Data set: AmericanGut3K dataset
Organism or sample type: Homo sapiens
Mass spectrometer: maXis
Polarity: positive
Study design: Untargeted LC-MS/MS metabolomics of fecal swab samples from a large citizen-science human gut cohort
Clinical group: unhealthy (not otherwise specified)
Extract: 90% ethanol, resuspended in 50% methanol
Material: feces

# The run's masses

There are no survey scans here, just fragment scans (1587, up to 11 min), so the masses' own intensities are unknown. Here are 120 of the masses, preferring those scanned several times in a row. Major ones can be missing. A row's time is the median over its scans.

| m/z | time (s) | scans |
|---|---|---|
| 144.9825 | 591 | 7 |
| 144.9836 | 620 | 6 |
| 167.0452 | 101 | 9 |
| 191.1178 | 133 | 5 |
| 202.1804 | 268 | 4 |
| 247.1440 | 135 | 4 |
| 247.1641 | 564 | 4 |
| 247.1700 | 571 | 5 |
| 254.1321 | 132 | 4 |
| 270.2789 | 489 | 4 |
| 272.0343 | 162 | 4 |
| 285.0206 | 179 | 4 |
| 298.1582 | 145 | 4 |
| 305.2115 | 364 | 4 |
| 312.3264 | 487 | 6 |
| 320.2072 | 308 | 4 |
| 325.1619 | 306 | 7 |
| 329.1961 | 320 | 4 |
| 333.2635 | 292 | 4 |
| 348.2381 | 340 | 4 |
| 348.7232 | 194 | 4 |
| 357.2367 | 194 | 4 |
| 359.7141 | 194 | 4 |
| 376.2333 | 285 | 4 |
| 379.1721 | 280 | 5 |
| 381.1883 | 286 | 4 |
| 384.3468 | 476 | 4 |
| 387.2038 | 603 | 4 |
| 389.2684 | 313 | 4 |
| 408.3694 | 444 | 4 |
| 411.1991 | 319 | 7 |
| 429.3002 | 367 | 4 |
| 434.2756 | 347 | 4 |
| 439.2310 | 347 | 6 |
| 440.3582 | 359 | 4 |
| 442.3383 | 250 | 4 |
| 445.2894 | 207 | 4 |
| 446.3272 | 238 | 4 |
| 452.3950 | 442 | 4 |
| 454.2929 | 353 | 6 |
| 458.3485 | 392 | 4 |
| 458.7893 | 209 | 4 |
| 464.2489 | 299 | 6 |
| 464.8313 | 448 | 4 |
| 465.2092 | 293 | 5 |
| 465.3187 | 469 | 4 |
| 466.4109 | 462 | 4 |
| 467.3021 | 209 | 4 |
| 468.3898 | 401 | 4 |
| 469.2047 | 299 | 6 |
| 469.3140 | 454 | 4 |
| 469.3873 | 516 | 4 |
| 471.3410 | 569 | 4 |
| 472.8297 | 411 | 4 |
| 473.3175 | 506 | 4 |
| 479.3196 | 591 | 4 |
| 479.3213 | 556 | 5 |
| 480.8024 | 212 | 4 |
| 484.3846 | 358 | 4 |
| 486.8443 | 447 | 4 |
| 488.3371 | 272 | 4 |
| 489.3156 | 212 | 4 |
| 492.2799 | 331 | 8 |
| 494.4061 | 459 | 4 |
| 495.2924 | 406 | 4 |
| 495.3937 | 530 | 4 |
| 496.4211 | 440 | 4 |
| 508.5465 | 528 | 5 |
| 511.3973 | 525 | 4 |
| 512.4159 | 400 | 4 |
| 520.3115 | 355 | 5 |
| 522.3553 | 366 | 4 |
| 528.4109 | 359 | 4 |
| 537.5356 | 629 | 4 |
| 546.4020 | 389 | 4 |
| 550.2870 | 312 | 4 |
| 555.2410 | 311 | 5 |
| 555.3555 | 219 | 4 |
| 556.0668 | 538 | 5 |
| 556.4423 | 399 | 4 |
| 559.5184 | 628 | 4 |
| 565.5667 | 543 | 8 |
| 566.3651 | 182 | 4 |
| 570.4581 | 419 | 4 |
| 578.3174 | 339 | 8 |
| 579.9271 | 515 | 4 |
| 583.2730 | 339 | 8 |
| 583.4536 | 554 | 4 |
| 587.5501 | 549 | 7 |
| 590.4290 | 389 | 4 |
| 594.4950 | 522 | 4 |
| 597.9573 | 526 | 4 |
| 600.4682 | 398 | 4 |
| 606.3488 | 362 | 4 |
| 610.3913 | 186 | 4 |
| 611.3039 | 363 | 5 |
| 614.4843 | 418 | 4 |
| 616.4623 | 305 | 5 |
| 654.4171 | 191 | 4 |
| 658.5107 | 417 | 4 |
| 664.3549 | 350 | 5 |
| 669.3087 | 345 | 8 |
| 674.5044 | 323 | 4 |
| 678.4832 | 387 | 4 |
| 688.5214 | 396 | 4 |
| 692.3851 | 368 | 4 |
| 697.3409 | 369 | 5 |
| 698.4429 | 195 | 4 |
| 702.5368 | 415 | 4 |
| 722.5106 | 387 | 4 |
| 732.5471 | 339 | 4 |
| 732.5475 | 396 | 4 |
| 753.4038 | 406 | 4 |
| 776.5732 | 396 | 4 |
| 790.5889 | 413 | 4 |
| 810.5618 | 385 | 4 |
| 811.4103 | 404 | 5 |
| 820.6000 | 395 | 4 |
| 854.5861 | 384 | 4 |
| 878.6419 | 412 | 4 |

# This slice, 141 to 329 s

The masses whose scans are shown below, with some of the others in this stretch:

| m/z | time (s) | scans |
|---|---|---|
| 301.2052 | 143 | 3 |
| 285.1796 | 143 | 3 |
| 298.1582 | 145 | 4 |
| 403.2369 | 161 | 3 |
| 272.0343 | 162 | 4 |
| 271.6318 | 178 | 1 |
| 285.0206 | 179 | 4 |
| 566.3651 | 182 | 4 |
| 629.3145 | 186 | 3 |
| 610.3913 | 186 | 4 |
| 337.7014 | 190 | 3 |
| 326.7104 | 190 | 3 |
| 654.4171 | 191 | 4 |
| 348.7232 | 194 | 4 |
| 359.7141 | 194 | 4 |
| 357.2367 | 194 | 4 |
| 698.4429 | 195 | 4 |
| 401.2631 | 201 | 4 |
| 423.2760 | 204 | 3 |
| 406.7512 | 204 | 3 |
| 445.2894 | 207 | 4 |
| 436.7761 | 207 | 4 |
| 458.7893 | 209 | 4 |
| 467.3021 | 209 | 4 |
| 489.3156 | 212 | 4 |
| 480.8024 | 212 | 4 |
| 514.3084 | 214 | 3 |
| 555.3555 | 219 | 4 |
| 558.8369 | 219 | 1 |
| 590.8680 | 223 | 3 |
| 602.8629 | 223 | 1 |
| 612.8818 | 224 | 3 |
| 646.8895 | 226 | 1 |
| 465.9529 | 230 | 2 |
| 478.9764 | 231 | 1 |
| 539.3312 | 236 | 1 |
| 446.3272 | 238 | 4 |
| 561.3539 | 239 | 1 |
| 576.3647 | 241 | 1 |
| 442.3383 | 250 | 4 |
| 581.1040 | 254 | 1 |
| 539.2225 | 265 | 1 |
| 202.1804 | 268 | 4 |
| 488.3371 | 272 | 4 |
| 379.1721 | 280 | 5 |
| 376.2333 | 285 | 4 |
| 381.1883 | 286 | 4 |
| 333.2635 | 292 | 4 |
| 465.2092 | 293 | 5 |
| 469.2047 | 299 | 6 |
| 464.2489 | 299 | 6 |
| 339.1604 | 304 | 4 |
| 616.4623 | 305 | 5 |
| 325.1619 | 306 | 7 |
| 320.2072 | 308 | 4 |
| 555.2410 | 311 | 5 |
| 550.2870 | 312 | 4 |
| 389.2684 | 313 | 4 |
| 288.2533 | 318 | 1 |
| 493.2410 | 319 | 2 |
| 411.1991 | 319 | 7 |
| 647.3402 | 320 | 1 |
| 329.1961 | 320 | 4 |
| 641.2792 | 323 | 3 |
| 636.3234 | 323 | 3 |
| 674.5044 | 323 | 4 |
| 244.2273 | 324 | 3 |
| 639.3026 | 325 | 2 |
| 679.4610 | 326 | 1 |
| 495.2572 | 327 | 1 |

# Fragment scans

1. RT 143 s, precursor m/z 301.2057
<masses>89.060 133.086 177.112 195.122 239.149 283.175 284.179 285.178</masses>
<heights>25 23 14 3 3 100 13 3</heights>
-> Fragments with one fitting formula: 89.060 C4H9O2+. Commonly read as 89.060 (polyethylene glycol unit), though other structures fit.

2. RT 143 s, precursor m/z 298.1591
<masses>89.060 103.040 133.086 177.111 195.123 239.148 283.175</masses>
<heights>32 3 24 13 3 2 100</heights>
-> Fragments with one fitting formula: 89.060 C4H9O2+. Commonly read as 89.060 (polyethylene glycol unit), though other structures fit.

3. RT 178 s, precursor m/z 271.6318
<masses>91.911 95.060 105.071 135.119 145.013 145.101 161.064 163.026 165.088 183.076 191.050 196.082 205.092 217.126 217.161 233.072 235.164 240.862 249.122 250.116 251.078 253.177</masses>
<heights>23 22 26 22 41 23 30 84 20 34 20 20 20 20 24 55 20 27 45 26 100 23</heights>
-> No confident match or formula.

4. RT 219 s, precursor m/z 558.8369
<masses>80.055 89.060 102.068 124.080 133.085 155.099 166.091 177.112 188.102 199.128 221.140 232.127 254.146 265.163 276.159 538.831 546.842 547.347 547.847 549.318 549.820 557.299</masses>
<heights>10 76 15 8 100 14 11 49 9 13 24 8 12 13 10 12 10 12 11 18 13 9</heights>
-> Losses from the precursor: HF to 538.831. Fragments with one fitting formula: 89.060 C4H9O2+. Commonly read as 89.060 (polyethylene glycol unit), though other structures fit.

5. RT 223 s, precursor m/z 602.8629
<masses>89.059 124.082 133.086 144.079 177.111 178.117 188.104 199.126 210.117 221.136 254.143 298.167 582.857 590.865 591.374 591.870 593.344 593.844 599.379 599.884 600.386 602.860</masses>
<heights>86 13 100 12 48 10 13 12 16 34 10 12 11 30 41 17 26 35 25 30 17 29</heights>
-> Losses from the precursor: HF to 582.857. Fragments with one fitting formula: 89.059 C4H9O2+. Commonly read as 89.059 (polyethylene glycol unit), though other structures fit.

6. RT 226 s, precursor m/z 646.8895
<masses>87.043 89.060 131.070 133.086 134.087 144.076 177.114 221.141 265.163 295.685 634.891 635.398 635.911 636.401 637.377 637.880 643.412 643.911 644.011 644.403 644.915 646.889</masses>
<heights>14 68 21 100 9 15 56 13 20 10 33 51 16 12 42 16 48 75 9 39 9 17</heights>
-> Fragments with one fitting formula: 144.076 C5H10N3O2+, 89.060 C4H9O2+, 87.043 C4H7O2+. Commonly read as 89.060 (polyethylene glycol unit), though other structures fit.

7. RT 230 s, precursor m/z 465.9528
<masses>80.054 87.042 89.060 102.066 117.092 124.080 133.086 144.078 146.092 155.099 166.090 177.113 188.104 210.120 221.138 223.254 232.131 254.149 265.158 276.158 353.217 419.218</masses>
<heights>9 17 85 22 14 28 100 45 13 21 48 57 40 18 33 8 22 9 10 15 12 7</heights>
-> Fragments with one fitting formula: 146.092 C5H12N3O2+, 89.060 C4H9O2+. Commonly read as 89.060 (polyethylene glycol unit), though other structures fit.

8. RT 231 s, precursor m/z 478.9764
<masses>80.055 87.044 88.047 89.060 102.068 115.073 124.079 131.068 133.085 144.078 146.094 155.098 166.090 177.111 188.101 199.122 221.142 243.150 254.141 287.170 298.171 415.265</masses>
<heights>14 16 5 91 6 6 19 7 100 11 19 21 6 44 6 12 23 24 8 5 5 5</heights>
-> Fragments with one fitting formula: 89.060 C4H9O2+, 87.044 C4H7O2+. Commonly read as 89.060 (polyethylene glycol unit), though other structures fit.

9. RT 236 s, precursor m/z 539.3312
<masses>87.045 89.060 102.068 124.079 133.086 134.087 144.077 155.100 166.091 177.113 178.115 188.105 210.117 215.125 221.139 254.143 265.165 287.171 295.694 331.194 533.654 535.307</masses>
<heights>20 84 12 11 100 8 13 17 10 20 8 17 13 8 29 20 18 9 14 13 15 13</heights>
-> Fragments with one fitting formula: 89.060 C4H9O2+, 87.045 C4H7O2+. Commonly read as 89.060 (polyethylene glycol unit), though other structures fit.

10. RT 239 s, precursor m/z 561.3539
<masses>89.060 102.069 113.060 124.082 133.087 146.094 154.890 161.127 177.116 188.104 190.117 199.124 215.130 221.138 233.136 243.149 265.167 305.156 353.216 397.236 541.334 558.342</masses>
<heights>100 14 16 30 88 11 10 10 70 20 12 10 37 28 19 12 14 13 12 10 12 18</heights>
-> Fragments with one fitting formula: 113.060 C6H9O2+, 89.060 C4H9O2+. Commonly read as 89.060 (polyethylene glycol unit), though other structures fit.

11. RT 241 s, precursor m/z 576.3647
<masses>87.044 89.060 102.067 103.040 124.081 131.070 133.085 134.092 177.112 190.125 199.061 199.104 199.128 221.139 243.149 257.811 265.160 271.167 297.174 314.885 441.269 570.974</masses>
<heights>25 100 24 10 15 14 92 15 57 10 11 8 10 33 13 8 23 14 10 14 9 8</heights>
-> Tentative composition C29H55NO8P+. Confidence 0.58.
Annotated peaks:
  265.160 C19H21O+
  199.061 C9H11O5+
  131.070 C6H11O3+
  87.044 C4H7O2+

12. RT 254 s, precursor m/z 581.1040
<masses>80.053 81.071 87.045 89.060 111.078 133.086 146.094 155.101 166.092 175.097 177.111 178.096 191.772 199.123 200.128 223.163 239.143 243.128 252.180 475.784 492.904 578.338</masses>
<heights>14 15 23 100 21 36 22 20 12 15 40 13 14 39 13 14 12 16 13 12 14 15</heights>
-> Fragments with one fitting formula: 89.060 C4H9O2+, 87.045 C4H7O2+, 81.071 C6H9+. Commonly read as 89.060 (polyethylene glycol unit), though other structures fit.

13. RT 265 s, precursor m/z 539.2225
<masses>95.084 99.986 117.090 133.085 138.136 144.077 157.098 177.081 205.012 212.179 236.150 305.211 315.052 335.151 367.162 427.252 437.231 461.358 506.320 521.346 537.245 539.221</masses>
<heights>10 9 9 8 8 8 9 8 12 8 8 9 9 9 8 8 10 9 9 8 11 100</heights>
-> Tentative composition C28H36NaO9+. A better scan would help confirm this.

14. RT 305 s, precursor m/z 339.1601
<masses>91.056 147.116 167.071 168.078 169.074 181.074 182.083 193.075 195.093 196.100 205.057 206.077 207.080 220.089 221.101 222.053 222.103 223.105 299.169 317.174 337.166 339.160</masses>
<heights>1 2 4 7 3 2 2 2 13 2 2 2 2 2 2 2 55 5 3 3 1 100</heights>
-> Tentative composition C22H19N4+. A better scan would help confirm this. Confidence 0.64.
Annotated peaks:
  339.160 C22H19N4+ (precursor)
  222.103 C14H12N3+ loss of C8H7N
Candidates for C22H18N4 [M+H]+, with the chance of each:
  2,5-bis(3-indolylmethyl)pyrazine, c1ccc2c(Cc3cnc(Cc4c[nH]c5ccccc45)cn3)c[nH]c2c1 20%
  not listed 80%

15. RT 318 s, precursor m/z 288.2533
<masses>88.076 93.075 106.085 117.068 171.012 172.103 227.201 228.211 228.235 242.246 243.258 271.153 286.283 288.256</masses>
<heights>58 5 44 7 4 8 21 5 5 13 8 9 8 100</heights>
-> Ranked ion formulas (unconfirmed): C16H34NO3+, score 0.85. If right, neutral C16H33NO3, [M+H]+. Assuming C16H34NO3+: assigned ions: 242.246 C15H32NO+, 227.201 C14H27O2+, 106.085 C4H12NO2+, 88.076 C4H10NO+.

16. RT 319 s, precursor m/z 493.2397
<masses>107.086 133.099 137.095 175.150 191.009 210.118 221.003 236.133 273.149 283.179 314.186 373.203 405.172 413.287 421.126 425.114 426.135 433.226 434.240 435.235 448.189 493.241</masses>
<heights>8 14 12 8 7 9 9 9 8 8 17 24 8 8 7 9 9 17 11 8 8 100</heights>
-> Tentative composition C24H38NaO9+. A better scan would help confirm this.

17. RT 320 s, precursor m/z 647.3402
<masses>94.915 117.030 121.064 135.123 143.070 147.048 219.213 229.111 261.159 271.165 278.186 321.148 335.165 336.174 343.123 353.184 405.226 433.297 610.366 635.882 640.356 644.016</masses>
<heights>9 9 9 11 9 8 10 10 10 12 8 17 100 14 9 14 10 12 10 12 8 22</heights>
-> Tentative composition C35H51O11+. A better scan would help confirm this. Confidence 0.71.
Annotated peaks:
  405.226 C23H33O6+
  343.123 C12H23O11+
  335.165 C22H23O3+
  321.148 C21H21O3+
  143.070 C7H11O3+
  121.064 C8H9O+

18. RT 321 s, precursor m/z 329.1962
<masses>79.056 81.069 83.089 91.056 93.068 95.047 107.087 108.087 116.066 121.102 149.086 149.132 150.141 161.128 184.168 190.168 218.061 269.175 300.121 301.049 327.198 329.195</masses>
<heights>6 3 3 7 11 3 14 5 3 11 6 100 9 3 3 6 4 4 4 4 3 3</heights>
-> Tentative composition C17H29O6+. A better scan would help confirm this. Confidence 0.81.
Annotated peaks:
  329.195 C17H29O6+ (precursor)
  269.175 C15H25O4+ loss of C2H4O2
  149.132 C11H17+ loss of C6H12O6
  121.102 C9H13+

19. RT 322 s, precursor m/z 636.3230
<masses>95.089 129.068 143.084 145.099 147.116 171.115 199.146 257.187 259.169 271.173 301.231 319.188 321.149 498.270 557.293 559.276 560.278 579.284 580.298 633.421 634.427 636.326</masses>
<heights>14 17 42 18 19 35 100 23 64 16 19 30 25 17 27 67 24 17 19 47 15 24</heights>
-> Fragments with one fitting formula: 147.116 C11H15+.

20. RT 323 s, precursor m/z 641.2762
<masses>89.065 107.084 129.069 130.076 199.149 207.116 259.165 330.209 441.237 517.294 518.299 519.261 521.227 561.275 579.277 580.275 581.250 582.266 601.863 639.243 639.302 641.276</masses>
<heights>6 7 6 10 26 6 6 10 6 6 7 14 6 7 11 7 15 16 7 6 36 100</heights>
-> Fragments with one fitting formula: 129.069 C10H9+, 107.084 C8H11+.

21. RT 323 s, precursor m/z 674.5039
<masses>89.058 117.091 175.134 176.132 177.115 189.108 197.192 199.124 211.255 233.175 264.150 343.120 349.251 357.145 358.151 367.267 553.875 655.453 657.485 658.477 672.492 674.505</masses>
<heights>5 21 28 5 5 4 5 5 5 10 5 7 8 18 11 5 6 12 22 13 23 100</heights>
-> The ion is C33H72NO12+. A better scan would help confirm this.

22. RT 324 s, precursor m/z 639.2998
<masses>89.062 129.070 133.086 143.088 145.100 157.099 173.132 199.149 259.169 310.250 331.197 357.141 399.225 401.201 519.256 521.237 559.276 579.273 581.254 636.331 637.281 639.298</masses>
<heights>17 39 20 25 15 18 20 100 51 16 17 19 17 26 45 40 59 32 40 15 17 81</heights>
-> Tentative composition C30H48NaO13+. A better scan would help confirm this. Confidence 0.78.
Annotated peaks:
  639.298 C30H48NaO13+ (precursor)
  579.273 C28H44NaO11+ loss of C2H4O2
  559.276 C27H43O12+ loss of C3H5NaO
  401.201 C16H33O11+
  259.169 C17H23O2+
  199.149 C15H19+
  173.132 C13H17+
  145.100 C11H13+
  129.070 C10H9+

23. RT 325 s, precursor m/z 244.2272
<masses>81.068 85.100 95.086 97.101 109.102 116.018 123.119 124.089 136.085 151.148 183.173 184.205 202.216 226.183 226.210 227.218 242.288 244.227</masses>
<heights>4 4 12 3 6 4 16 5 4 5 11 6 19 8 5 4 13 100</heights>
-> Likely formula C14H29NO2 ([M+H]+, ion C14H30NO2+).

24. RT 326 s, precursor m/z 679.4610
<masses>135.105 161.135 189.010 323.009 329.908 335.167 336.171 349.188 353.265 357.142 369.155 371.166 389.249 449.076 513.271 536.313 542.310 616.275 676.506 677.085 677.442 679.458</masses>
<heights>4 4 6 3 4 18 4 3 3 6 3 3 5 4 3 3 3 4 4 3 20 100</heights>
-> Tentative composition C33H68NaO12+. Another ion of the same compound would help confirm this.

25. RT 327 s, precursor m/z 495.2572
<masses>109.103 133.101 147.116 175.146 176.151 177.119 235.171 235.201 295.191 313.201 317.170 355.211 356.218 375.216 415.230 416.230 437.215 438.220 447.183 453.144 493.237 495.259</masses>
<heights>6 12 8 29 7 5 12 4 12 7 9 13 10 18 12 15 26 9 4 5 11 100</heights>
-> Fragments with one fitting formula: 147.116 C11H15+.

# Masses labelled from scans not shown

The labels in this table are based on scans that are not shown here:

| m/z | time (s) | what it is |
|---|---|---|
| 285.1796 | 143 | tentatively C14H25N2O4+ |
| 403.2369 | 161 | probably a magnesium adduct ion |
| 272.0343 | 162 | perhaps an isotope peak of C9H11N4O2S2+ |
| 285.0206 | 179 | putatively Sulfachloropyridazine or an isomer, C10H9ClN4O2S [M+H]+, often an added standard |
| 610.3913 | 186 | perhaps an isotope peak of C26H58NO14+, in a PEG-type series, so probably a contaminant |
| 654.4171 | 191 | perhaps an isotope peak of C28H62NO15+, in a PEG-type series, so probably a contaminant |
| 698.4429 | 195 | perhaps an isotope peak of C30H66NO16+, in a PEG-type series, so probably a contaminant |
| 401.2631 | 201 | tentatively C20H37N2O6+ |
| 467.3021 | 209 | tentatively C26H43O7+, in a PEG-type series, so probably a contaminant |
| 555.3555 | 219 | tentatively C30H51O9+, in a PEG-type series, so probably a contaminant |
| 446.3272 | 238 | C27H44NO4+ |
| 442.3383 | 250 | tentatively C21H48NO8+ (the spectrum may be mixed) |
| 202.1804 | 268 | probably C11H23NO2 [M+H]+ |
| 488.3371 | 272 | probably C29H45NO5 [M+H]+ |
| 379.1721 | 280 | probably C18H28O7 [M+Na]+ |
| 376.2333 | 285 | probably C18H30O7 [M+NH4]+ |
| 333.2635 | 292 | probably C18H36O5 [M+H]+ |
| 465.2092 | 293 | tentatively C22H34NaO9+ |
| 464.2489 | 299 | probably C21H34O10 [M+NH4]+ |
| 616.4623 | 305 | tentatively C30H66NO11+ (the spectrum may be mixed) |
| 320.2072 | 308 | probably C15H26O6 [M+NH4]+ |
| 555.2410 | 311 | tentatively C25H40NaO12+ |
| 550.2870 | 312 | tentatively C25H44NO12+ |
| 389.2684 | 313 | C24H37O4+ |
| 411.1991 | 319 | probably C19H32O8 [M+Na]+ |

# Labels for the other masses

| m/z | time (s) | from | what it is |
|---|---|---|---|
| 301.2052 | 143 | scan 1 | unassigned |
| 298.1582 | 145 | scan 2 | unassigned |
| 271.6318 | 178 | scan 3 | unassigned |
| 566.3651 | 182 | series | probably an ethoxylated polymer, one of a series with steps of C2H4O |
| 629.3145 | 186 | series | probably an ethoxylated polymer, one of a series with steps of C2H4O |
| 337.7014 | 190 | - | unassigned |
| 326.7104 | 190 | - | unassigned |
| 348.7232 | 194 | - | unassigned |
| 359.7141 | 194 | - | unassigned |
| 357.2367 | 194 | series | probably an ethoxylated polymer, one of a series with steps of C2H4O |
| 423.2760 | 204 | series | probably an ethoxylated polymer, one of a series with steps of C2H4O |
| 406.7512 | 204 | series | probably an ethoxylated polymer, one of a series with steps of C2H4O |
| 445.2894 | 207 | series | probably an ethoxylated polymer, one of a series with steps of C2H4O |
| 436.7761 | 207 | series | probably an ethoxylated polymer, one of a series with steps of C2H4O |
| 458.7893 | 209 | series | probably an ethoxylated polymer, one of a series with steps of C2H4O |
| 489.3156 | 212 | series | probably an ethoxylated polymer, one of a series with steps of C2H4O |
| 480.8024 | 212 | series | probably an ethoxylated polymer, one of a series with steps of C2H4O |
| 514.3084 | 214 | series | probably an ethoxylated polymer, one of a series with steps of C2H4O |
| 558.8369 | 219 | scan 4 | unassigned |
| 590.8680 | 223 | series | probably an ethoxylated polymer, one of a series with steps of C2H4O |
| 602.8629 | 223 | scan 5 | unassigned |
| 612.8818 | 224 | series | probably an ethoxylated polymer, one of a series with steps of C2H4O |
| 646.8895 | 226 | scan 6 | unassigned |
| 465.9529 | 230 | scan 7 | unassigned |
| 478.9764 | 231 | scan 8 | unassigned |
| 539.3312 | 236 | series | probably an ethoxylated polymer, one of a series with steps of C2H4O |
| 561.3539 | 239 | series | probably an ethoxylated polymer, one of a series with steps of C2H4O |
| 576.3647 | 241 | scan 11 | tentatively C29H55NO8P+ |
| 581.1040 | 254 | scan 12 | unassigned |
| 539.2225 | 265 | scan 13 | tentatively C28H36NaO9+ |
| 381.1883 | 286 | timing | probably [M+Na]+ of the molecule that gives 376.2333 (C18H30O7) |
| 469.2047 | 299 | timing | probably [M+Na]+ of the molecule that gives 464.2489 (C21H34O10) |
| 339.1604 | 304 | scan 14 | tentatively C22H19N4+ |
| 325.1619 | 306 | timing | probably [M+Na]+ of the molecule that gives 320.2072 (C15H26O6) |
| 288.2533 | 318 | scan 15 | unassigned |
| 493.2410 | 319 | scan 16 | tentatively C24H38NaO9+ |
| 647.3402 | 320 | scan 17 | tentatively C35H51O11+ |
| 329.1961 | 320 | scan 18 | tentatively C17H29O6+ |
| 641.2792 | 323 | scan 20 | unassigned |
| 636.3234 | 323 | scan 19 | unassigned |
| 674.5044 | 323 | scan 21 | probably C33H72NO12+ |
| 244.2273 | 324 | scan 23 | probably C14H29NO2 [M+H]+ |
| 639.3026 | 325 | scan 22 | tentatively C30H48NaO13+ |
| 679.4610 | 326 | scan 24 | tentatively C33H68NaO12+ |
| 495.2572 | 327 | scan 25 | unassigned |

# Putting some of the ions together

- At 285 s, 2 masses probably come from one molecule, C18H30O7: 376.2333 [M+NH4]+ and 381.1883 [M+Na]+.
- At 299 s, 2 masses probably come from one molecule, C21H34O10: 464.2489 [M+NH4]+ and 469.2047 [M+Na]+.
- At 308 s, 2 masses probably come from one molecule, C15H26O6: 320.2072 [M+NH4]+ and 325.1619 [M+Na]+.